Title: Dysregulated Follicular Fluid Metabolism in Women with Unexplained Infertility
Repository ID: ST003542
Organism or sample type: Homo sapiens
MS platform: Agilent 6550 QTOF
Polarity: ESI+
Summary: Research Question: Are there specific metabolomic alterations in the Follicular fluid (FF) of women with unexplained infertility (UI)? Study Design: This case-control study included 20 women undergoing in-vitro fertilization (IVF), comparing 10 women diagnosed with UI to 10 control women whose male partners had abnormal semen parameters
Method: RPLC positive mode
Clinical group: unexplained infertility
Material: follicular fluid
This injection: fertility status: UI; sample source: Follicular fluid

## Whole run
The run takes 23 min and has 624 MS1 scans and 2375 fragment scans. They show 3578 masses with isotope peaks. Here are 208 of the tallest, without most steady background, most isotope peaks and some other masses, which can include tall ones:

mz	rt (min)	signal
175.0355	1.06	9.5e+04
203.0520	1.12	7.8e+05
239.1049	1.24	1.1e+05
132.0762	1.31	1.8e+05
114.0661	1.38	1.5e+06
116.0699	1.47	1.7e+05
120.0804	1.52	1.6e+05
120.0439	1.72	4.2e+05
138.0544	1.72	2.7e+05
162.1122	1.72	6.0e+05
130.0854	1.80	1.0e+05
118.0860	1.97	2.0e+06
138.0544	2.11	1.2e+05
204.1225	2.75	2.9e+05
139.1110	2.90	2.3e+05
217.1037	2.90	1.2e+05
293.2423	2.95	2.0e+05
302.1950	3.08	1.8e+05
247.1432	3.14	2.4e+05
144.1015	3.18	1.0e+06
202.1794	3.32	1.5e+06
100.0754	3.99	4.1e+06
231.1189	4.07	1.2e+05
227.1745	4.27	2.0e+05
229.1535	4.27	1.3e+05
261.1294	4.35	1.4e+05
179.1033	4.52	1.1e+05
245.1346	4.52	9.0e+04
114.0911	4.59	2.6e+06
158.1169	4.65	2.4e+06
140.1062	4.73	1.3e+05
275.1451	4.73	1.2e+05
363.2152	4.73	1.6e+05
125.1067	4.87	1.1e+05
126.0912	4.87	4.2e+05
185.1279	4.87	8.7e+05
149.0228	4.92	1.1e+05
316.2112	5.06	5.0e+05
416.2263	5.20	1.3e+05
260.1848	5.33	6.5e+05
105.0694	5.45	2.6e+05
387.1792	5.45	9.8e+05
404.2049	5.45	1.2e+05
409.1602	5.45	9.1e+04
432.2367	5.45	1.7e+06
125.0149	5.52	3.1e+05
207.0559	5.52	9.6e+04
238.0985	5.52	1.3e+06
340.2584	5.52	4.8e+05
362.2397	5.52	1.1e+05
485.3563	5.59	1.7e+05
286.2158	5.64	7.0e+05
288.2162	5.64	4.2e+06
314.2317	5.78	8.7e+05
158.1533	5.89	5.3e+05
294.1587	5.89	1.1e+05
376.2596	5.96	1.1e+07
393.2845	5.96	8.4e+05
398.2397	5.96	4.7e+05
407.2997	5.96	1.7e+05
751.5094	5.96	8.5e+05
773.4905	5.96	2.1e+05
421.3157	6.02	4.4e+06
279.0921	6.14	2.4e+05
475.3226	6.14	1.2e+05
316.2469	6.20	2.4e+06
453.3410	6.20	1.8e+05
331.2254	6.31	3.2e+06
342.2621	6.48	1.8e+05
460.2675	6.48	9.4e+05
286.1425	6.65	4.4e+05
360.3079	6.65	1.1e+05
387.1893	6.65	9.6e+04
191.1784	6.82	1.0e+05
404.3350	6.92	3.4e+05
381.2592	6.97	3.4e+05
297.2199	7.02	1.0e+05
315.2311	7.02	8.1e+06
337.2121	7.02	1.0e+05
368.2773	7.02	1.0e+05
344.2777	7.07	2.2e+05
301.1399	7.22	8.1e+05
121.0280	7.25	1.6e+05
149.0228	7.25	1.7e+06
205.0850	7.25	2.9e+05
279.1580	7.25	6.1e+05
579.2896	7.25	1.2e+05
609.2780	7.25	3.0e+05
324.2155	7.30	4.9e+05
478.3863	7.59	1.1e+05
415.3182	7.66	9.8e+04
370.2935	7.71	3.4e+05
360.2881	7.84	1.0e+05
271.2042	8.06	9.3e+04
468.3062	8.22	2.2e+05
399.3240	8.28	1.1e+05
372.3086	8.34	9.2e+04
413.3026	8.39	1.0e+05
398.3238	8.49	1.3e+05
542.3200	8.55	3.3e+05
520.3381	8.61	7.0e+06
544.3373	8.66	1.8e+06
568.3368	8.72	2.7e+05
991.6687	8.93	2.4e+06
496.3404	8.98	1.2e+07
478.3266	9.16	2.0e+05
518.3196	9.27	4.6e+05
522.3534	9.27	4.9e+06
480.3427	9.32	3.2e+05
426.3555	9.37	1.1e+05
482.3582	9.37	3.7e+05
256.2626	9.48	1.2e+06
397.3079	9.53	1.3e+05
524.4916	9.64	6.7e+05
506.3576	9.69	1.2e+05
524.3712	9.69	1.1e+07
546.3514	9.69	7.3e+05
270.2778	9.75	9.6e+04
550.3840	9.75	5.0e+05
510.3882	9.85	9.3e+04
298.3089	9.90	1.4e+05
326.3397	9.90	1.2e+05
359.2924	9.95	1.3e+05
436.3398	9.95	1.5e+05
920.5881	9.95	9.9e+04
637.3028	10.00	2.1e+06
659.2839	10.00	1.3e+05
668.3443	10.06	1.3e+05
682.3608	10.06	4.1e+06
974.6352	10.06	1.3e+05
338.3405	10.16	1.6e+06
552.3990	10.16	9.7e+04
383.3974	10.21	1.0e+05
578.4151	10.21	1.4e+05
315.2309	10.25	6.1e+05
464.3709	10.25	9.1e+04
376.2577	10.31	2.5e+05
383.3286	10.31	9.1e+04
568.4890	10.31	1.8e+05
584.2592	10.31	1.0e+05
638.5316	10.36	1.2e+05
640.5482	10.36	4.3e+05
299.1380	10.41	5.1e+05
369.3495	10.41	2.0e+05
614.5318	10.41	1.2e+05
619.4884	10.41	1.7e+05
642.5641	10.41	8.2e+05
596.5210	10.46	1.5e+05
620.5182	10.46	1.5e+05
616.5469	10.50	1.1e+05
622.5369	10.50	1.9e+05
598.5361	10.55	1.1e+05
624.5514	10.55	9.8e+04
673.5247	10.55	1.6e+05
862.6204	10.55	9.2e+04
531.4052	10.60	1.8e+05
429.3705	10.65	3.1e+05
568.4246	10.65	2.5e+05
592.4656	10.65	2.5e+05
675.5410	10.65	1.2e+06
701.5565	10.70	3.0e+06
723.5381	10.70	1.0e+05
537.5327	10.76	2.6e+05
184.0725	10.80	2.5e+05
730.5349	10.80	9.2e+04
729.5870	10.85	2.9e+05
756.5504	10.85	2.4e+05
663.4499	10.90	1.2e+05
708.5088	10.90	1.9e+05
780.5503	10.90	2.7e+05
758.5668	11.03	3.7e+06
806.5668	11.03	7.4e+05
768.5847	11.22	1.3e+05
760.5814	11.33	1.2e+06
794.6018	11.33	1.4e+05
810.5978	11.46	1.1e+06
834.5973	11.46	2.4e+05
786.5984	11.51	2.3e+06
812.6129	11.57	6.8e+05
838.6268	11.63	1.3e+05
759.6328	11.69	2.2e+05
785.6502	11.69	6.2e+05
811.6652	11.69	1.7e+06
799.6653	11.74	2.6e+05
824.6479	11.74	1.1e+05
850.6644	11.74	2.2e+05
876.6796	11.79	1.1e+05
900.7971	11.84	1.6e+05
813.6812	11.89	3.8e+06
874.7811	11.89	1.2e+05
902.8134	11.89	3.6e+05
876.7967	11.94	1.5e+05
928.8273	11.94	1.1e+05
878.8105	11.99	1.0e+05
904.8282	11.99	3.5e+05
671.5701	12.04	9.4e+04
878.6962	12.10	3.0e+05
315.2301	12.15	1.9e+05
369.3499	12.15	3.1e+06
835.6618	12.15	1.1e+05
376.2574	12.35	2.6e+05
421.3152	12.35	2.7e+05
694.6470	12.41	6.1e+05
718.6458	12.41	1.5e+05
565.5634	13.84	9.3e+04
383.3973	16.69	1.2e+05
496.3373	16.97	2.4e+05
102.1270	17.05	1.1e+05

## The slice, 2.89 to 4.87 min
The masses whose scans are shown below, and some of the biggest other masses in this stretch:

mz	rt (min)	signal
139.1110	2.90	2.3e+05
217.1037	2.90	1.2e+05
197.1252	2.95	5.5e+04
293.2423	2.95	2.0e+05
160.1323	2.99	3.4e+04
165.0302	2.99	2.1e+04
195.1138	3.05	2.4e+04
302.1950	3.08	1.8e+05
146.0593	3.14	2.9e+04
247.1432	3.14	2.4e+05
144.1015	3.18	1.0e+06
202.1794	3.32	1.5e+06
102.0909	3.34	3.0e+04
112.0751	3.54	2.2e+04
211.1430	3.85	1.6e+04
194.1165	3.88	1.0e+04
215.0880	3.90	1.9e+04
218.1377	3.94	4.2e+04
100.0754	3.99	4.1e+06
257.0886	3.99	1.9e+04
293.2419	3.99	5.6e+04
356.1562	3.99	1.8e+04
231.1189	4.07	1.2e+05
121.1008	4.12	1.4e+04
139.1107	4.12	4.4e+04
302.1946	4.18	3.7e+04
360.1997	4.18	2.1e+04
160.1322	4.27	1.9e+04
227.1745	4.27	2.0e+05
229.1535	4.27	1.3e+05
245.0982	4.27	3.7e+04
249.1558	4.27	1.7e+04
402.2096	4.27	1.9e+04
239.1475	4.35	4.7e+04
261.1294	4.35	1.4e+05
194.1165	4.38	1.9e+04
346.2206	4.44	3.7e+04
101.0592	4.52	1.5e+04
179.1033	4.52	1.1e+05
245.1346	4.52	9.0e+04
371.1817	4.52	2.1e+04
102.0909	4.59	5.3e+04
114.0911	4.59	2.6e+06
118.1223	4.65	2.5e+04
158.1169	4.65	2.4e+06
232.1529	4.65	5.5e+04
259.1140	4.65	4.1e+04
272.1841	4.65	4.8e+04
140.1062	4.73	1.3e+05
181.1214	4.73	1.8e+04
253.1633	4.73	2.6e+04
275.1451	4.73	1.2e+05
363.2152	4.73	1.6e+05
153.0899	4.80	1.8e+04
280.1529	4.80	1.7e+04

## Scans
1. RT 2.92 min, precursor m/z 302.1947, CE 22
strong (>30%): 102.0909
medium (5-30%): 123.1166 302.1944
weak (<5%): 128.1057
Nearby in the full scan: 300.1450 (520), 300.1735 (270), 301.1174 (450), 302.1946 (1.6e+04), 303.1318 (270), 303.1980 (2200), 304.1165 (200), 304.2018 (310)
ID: Likely formula C15H27NO5 ([M+H]+, ion C15H28NO5+). Confidence 0.98.
Annotated peaks: 102.0909 C5H12NO+ | 123.1166 C9H15+ | 128.1057 C7H14NO+ | 302.1944 precursor
Chance of each structure for C15H27NO5 [M+H]+: CC1(C)CC(OC(=O)CCC(=O)O)CC(C)(C)N1CCO 58% | CC1(C)CC(O)CC(C)(C)N1CCOC(=O)CCC(=O)O 5% | CCON1C(C)(C)CC(OC(=O)CCC(=O)O)CC1(C)C 4% | CC(O)N1C(C)(C)CC(OC(=O)CCC(=O)O)CC1(C)C 3% | none of these 30%

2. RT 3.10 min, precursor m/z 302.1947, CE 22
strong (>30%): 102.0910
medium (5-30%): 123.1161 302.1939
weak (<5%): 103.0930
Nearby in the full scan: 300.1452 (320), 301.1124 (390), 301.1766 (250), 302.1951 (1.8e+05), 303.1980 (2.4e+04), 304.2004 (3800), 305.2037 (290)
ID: Likely formula C15H27NO5 ([M+H]+, ion C15H28NO5+). Confidence 0.98.
Annotated peaks: 102.0910 C5H12NO+ | 123.1161 C9H15+ | 302.1939 precursor
Chance of each structure for C15H27NO5 [M+H]+: CC1(C)CC(OC(=O)CCC(=O)O)CC(C)(C)N1CCO 59% | CC1(C)CC(O)CC(C)(C)N1CCOC(=O)CCC(=O)O 5% | CCON1C(C)(C)CC(OC(=O)CCC(=O)O)CC1(C)C 4% | CC(O)N1C(C)(C)CC(OC(=O)CCC(=O)O)CC1(C)C 3% | none of these 29%

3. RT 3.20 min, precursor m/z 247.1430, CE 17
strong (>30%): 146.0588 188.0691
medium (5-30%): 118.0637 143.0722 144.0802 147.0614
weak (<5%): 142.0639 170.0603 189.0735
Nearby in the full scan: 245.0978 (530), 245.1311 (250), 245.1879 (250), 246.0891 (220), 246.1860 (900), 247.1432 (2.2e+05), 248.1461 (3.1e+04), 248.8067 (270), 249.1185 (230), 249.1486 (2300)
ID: The ion is C14H19N2O2+. Confidence 1.00. Likely class: Carboxylic acids and derivatives.
Annotated peaks: 118.0637 C8H8N+ | 144.0802 C10H10N+ | 146.0588 C9H8NO+ | 188.0691 C11H10NO2+

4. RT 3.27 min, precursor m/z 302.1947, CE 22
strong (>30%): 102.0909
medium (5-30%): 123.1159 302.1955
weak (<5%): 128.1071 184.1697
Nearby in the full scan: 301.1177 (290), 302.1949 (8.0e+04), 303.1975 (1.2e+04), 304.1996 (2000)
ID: Likely formula C15H27NO5 ([M+H]+, ion C15H28NO5+). Confidence 0.98.
Annotated peaks: 102.0909 C5H12NO+ | 123.1159 C9H15+ | 128.1071 C7H14NO+ | 302.1955 precursor
Chance of each structure for C15H27NO5 [M+H]+: CC1(C)CC(OC(=O)CCC(=O)O)CC(C)(C)N1CCO 58% | CC1(C)CC(O)CC(C)(C)N1CCOC(=O)CCC(=O)O 5% | CCON1C(C)(C)CC(OC(=O)CCC(=O)O)CC1(C)C 4% | CC(O)N1C(C)(C)CC(OC(=O)CCC(=O)O)CC1(C)C 3% | none of these 30%

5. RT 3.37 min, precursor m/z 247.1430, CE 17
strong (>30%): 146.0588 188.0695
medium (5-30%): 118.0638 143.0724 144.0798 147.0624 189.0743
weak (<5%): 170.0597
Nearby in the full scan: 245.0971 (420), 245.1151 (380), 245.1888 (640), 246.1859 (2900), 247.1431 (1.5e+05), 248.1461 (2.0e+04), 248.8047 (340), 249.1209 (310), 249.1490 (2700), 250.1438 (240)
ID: The ion is C14H19N2O2+. Confidence 1.00. Likely class: Carboxylic acids and derivatives.
Annotated peaks: 118.0638 C8H8N+ | 144.0798 C10H10N+ | 146.0588 C9H8NO+ | 170.0597 C11H8NO+ | 188.0695 C11H10NO2+

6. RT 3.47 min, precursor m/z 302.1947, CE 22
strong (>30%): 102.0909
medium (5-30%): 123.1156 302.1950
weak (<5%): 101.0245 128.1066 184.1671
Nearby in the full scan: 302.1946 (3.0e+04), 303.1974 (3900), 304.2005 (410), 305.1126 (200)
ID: Likely formula C15H27NO5 ([M+H]+, ion C15H28NO5+). Confidence 0.97.
Annotated peaks: 102.0909 C5H12NO+ | 123.1156 C9H15+ | 302.1950 precursor
Chance of each structure for C15H27NO5 [M+H]+: CC1(C)CC(OC(=O)CCC(=O)O)CC(C)(C)N1CCO 57% | CC1(C)CC(O)CC(C)(C)N1CCOC(=O)CCC(=O)O 5% | CCON1C(C)(C)CC(OC(=O)CCC(=O)O)CC1(C)C 4% | CC(O)N1C(C)(C)CC(OC(=O)CCC(=O)O)CC1(C)C 3% | none of these 31%

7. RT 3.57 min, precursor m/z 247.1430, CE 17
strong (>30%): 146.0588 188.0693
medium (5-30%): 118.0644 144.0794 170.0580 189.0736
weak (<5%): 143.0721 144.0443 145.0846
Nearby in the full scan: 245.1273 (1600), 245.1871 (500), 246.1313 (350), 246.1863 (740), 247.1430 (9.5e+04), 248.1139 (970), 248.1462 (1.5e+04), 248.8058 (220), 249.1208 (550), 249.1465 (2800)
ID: The ion is C14H19N2O2+. Confidence 1.00. Likely class: Carboxylic acids and derivatives.
Annotated peaks: 118.0644 C8H8N+ | 144.0794 C10H10N+ | 146.0588 C9H8NO+ | 188.0693 C11H10NO2+

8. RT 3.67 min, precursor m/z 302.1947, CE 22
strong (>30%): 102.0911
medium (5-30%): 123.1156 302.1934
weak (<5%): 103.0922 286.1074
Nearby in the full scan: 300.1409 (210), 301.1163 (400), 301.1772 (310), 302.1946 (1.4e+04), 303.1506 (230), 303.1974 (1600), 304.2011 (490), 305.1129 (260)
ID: Likely formula C15H27NO5 ([M+H]+, ion C15H28NO5+). Confidence 0.97.
Annotated peaks: 102.0911 C5H12NO+ | 123.1156 C9H15+ | 302.1934 precursor
Chance of each structure for C15H27NO5 [M+H]+: CC1(C)CC(OC(=O)CCC(=O)O)CC(C)(C)N1CCO 58% | CC1(C)CC(O)CC(C)(C)N1CCOC(=O)CCC(=O)O 5% | CCON1C(C)(C)CC(OC(=O)CCC(=O)O)CC1(C)C 4% | CC(O)N1C(C)(C)CC(OC(=O)CCC(=O)O)CC1(C)C 3% | none of these 30%

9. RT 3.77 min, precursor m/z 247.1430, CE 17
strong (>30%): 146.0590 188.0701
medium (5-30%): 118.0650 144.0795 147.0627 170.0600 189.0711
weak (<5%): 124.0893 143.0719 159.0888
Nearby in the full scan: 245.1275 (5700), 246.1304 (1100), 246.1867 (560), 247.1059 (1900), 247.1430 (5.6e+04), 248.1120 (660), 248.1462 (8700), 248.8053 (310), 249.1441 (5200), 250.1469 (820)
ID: The ion is C14H19N2O2+. Confidence 1.00. Likely class: Carboxylic acids and derivatives.
Annotated peaks: 118.0650 C8H8N+ | 144.0795 C10H10N+ | 146.0590 C9H8NO+ | 170.0600 C11H8NO+ | 188.0701 C11H10NO2+

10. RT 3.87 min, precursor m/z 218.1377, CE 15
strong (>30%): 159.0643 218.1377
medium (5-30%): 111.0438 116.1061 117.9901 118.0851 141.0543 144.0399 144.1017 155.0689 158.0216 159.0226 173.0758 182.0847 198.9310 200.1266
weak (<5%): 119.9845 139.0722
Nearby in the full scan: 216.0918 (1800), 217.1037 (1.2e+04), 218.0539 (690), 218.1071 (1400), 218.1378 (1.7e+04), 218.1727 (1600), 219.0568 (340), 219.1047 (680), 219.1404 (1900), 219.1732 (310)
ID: The ion is C10H20NO4+. Confidence 0.98.
Annotated peaks: 111.0438 C6H7O2+ | 116.1061 C6H14NO+ | 118.0851 C5H12NO2+ | 141.0543 C7H9O3+ | 144.1017 C7H14NO2+ | 155.0689 C8H11O3+ | 159.0643 C7H11O4+ | 200.1266 C10H18NO3+ | 218.1377 precursor

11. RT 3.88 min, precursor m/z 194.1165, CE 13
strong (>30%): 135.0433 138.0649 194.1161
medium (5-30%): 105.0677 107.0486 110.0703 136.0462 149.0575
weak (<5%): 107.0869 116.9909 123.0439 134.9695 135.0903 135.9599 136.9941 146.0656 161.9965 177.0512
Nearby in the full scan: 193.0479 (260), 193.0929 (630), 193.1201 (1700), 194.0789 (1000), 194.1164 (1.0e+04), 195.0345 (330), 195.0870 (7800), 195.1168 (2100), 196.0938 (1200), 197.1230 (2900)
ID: The ion is C11H16NO2+. Confidence 0.99.
Annotated peaks: 107.0486 C7H7O+ | 135.0433 C8H7O2+ | 194.1161 precursor

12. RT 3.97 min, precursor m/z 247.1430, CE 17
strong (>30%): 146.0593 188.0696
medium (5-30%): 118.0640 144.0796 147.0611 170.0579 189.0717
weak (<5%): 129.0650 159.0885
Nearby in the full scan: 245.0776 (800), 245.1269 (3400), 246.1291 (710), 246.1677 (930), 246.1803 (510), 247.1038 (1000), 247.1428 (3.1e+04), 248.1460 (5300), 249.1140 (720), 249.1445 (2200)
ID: The ion is C14H19N2O2+. Confidence 1.00. Likely class: Carboxylic acids and derivatives.
Annotated peaks: 118.0640 C8H8N+ | 129.0650 C5H9N2O2+ | 144.0796 C10H10N+ | 146.0593 C9H8NO+ | 188.0696 C11H10NO2+

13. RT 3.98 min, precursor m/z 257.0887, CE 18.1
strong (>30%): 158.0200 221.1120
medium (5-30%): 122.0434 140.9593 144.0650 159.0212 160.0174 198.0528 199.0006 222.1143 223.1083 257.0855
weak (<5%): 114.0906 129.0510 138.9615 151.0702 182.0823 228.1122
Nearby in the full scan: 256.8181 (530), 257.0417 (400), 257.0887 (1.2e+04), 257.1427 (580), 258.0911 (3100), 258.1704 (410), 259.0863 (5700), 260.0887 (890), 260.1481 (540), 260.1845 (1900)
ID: Losses from the precursor: HCl to 221.1120. By mass alone: 144.0650 C6H10NO3+.

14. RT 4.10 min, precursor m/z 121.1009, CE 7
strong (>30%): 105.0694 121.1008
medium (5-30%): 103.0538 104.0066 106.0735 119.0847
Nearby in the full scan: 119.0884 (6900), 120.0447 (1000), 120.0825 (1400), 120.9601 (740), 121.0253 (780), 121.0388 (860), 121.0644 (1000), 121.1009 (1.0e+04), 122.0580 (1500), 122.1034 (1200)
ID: The ion is C9H13+. A better scan would help confirm this. Confidence 0.98.
Annotated peaks: 105.0694 C8H9+ | 121.1008 precursor

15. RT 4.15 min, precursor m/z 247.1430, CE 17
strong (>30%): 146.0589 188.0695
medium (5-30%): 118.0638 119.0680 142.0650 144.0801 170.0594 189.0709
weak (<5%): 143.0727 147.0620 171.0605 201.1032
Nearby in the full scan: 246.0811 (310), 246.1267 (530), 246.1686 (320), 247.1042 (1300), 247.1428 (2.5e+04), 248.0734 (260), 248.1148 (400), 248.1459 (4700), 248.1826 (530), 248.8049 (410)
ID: The ion is C14H19N2O2+. Confidence 1.00. Likely class: Carboxylic acids and derivatives.
Annotated peaks: 118.0638 C8H8N+ | 142.0650 C10H8N+ | 144.0801 C10H10N+ | 146.0589 C9H8NO+ | 170.0594 C11H8NO+ | 188.0695 C11H10NO2+

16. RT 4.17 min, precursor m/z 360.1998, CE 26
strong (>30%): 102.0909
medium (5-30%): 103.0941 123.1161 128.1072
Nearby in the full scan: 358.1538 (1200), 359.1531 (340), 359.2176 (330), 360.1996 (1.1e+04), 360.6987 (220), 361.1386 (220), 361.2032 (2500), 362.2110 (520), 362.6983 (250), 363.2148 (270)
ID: Likely formula C17H29NO7 ([M+H]+, ion C17H30NO7+). Confidence 0.91.
Annotated peaks: 102.0909 C5H12NO+ | 123.1161 C9H15+ | 128.1072 C7H14NO+
Chance of each structure for C17H29NO7 [M+H]+: CC1(C)CC(OC(=O)CC(CC(=O)O)C(=O)O)CC(C)(C)N1CCO (in silico) 13% | none of these 87%

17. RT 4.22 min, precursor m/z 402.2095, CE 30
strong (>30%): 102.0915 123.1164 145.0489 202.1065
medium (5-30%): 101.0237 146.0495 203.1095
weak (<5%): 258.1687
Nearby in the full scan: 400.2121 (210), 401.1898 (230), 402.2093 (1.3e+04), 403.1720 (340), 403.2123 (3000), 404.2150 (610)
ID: Likely formula C19H31NO8 ([M+H]+, ion C19H32NO8+). Confidence 0.95. Likely class: Carboxylic acids and derivatives.
Annotated peaks: 101.0237 C4H5O3+ | 102.0915 C5H12NO+ | 123.1164 C9H15+ | 145.0489 C6H9O4+ | 202.1065 C9H16NO4+
Chance of each structure for C19H31NO8 [M+H]+: CC1(C)CC(OC(=O)CCC(=O)O)CC(C)(C)N1CCOC(=O)CCC(=O)O (in silico) 22% | none of these 78%

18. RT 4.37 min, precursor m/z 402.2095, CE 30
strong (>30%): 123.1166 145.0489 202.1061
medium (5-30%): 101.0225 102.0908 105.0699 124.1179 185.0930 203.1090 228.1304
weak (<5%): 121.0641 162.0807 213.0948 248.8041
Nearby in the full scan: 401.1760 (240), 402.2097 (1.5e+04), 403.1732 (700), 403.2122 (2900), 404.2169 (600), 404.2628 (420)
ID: Likely formula C19H31NO8 ([M+H]+, ion C19H32NO8+). Confidence 0.95. Likely class: Carboxylic acids and derivatives.
Annotated peaks: 101.0225 C4H5O3+ | 102.0908 C5H12NO+ | 105.0699 C8H9+ | 121.0641 C8H9O+ | 123.1166 C9H15+ | 145.0489 C6H9O4+ | 202.1061 C9H16NO4+
Chance of each structure for C19H31NO8 [M+H]+: CC1(C)CC(OC(=O)CCC(=O)O)CC(C)(C)N1CCOC(=O)CCC(=O)O (in silico) 22% | none of these 78%

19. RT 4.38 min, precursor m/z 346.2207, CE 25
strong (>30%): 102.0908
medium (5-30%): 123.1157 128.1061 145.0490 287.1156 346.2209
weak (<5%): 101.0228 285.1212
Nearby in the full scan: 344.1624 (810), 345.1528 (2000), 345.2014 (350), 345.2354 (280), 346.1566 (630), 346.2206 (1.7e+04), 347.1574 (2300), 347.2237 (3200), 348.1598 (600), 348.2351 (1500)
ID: Likely formula C17H31NO6 ([M+H]+, ion C17H32NO6+). Confidence 0.96.
Annotated peaks: 102.0908 C5H12NO+ | 123.1157 C9H15+ | 128.1061 C7H14NO+ | 145.0490 C6H9O4+ | 346.2209 precursor
Chance of each structure for C17H31NO6 [M+H]+: CC1(C)CC(OC(=O)CCC(=O)OCCO)CC(C)(C)N1CCO (in silico) 16% | CC1(C)CC(OCCOC(=O)CCC(=O)O)CC(C)(C)N1CCO (in silico) 5% | none of these 79%

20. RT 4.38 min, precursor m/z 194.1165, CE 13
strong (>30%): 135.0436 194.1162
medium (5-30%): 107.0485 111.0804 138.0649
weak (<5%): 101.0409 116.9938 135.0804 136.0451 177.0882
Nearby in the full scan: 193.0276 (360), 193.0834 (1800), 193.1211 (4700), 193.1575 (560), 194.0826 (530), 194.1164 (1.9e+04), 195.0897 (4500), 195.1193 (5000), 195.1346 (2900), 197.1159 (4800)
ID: The ion is C11H16NO2+. Confidence 1.00.
Annotated peaks: 107.0485 C7H7O+ | 111.0804 C7H11O+ | 135.0436 C8H7O2+ | 135.0804 C9H11O+ | 194.1162 precursor

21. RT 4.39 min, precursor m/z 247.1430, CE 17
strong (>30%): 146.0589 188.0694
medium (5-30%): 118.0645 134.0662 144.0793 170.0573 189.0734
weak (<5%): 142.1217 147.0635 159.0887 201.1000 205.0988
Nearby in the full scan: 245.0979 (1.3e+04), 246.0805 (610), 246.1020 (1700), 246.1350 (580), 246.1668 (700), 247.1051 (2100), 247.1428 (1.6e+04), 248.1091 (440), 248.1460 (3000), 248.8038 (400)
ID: The ion is C14H19N2O2+. Confidence 1.00. Likely class: Carboxylic acids and derivatives.
Annotated peaks: 118.0645 C8H8N+ | 144.0793 C10H10N+ | 146.0589 C9H8NO+ | 188.0694 C11H10NO2+

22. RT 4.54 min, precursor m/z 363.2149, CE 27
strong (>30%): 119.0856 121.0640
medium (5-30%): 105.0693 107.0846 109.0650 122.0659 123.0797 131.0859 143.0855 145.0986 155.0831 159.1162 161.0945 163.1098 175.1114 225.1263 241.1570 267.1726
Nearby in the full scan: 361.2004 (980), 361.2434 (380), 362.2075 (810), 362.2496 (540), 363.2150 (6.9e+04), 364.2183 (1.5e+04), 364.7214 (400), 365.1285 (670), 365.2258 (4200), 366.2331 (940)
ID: [M+H]+ of C21H30O5: Hydrocortisone, CC12CCC(=O)C=C1CCC1C2C(O)CC2(C)C1CCC2(O)C(=O)CO, or an isomer much like it. Confidence 0.93. Likely class: Steroids and steroid derivatives.
Annotated peaks: 105.0693 C8H9+ | 107.0846 C8H11+ | 109.0650 C7H9O+ | 119.0856 C9H11+ | 121.0640 C8H9O+ | 123.0797 C8H11O+ | 143.0855 C11H11+ | 159.1162 C12H15+ | 161.0945 C11H13O+ | 163.1098 C11H15O+ | 175.1114 C12H15O+ | 241.1570 C17H21O+ | 267.1726 C19H23O+
Chance of each structure for C21H30O5 [M+H]+: Hydrocortisone, CC12CCC(=O)C=C1CCC1C2C(O)CC2(C)C1CCC2(O)C(=O)CO 39% | 18-hydroxycorticosterone, CC12CCC(=O)C=C1CCC1C2C(O)CC2(CO)C(C(=O)CO)CCC12 10% | CC12CCC(=O)C=C1CCC1C2C(O)CC2(C)C1CCC21OC1(O)CO 8% | CC12CCC(=O)C=C1CCC1C3CCC(O)(C(=O)CO)C3(C)CCC12O 6% | 17,19,21-Trihydroxypregn-4-ene-3,20-dione, CC12CCC3C(CCC4=CC(=O)CCC43CO)C1CCC2(O)C(=O)CO 6% | none of these 31%

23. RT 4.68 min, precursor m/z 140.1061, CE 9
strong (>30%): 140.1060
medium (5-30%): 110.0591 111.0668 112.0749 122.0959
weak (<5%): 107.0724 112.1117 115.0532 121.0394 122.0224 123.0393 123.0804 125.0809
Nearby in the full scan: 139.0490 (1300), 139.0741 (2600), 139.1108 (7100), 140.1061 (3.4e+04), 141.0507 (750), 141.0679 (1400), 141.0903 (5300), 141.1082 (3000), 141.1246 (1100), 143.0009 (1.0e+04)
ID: The ion is C8H14NO+. Confidence 1.00.
Annotated peaks: 107.0724 C7H9N+• | 110.0591 C6H8NO+ | 112.0749 C6H10NO+ | 112.1117 C7H14N+ | 122.0959 C8H12N+ | 123.0804 C8H11O+ | 140.1060 precursor

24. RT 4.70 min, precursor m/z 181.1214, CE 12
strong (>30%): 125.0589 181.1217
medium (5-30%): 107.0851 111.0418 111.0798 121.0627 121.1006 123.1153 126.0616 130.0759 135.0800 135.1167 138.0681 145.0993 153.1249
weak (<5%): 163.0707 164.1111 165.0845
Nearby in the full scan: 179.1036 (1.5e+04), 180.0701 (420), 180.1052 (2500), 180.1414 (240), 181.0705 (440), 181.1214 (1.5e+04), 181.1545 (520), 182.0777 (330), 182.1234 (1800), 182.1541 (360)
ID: The ion is C11H17O2+. A better scan would help confirm this. Confidence 0.97.
Annotated peaks: 107.0851 C8H11+ | 111.0798 C7H11O+ | 121.1006 C9H13+ | 123.1153 C9H15+ | 125.0589 C7H9O2+ | 135.0800 C9H11O+ | 135.1167 C10H15+ | 181.1217 precursor
Chance of each structure for C11H16O2 [M+H]+: Dihydroactinidiolide, CC1(C)CCCC2(C)OC(=O)C=C12 23% | jasmololone, CCC=CCC1=C(C)C(O)CC1=O 4% | none of these 73%

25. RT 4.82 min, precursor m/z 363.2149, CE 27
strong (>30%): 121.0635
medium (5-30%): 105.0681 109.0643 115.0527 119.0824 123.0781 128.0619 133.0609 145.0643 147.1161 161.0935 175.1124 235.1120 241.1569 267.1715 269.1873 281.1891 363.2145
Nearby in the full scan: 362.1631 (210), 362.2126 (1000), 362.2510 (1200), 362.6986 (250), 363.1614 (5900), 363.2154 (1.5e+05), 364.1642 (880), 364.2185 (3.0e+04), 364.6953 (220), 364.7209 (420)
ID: [M+H]+ of C21H30O5: Hydrocortisone, CC12CCC(=O)C=C1CCC1C2C(O)CC2(C)C1CCC2(O)C(=O)CO, or an isomer much like it. Confidence 0.93. Likely class: Steroids and steroid derivatives.
Annotated peaks: 109.0643 C7H9O+ | 115.0527 C9H7+ | 121.0635 C8H9O+ | 128.0619 C10H8+• | 145.0643 C10H9O+ | 147.1161 C11H15+ | 241.1569 C17H21O+ | 267.1715 C19H23O+ | 269.1873 C19H25O+ | 281.1891 C20H25O+ | 363.2145 precursor
Chance of each structure for C21H30O5 [M+H]+: Hydrocortisone, CC12CCC(=O)C=C1CCC1C2C(O)CC2(C)C1CCC2(O)C(=O)CO 39% | CC12CCC(=O)C=C1CCC1(O)C2CCC2(C)C1CCC2(O)C(=O)CO 10% | 18-hydroxycorticosterone, CC12CCC(=O)C=C1CCC1C2C(O)CC2(CO)C(C(=O)CO)CCC12 9% | 17,19,21-Trihydroxypregn-4-ene-3,20-dione, CC12CCC3C(CCC4=CC(=O)CCC43CO)C1CCC2(O)C(=O)CO 4% | none of these 38%

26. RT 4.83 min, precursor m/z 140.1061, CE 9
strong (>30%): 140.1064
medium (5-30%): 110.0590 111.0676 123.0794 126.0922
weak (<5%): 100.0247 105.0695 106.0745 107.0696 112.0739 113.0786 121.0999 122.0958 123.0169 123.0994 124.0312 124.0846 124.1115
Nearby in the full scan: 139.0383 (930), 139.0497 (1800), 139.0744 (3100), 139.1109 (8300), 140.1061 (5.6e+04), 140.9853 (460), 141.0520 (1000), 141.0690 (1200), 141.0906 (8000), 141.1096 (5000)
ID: The ion is C8H14NO+. Confidence 0.94.
Annotated peaks: 105.0695 C8H9+ | 110.0590 C6H8NO+ | 122.0958 C8H12N+ | 123.0794 C8H11O+ | 140.1064 precursor

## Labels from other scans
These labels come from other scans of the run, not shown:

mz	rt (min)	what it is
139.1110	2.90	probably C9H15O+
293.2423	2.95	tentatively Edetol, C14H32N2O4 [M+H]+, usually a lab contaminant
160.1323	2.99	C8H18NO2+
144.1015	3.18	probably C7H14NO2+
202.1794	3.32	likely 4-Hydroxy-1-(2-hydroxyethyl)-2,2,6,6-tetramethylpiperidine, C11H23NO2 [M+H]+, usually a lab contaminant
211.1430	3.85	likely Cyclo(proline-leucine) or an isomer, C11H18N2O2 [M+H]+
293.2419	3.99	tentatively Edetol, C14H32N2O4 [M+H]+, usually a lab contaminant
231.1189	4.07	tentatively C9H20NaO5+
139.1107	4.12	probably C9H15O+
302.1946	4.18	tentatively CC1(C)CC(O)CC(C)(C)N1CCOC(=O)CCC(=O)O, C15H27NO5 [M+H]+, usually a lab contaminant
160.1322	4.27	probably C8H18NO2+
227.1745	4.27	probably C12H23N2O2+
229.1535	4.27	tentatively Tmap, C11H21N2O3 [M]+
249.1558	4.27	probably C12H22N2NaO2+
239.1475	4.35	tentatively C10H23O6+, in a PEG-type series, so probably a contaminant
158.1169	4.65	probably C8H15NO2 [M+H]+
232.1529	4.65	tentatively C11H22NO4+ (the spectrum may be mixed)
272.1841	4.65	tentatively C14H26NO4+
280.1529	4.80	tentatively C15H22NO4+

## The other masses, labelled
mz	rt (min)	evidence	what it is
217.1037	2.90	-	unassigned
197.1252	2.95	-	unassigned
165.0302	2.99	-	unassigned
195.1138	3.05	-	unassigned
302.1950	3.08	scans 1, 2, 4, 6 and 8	probably C15H27NO5 [M+H]+
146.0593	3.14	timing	probably an in-source fragment of the molecule that gives 247.1432 (C14H19N2O2+)
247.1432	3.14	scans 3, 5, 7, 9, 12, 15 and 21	C14H19N2O2+
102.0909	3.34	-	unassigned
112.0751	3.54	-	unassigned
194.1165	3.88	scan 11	C11H16NO2+
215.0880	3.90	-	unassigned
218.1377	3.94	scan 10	C10H20NO4+
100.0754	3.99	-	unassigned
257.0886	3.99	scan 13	unassigned
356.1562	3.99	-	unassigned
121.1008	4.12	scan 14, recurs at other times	probably C9H13+ (perhaps background, or a peak's tail)
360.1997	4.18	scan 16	probably C17H29NO7 [M+H]+
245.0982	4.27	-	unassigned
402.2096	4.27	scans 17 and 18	probably C19H31NO8 [M+H]+
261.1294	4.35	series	probably a PEG-type polymer or detergent, one of a series 44.026 Da apart in neutral mass
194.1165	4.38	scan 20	C11H16NO2+
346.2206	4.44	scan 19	probably C17H31NO6 [M+H]+
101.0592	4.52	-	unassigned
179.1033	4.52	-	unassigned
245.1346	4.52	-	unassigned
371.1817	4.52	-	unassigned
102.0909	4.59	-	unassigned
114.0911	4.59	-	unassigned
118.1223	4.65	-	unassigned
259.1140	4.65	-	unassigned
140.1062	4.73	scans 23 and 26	C8H14NO+
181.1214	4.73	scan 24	probably C11H17O2+
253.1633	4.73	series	probably a PEG-type polymer or detergent, one of a series 44.026 Da apart in neutral mass
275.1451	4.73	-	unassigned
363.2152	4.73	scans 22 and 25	Hydrocortisone or an isomer, C21H30O5 [M+H]+
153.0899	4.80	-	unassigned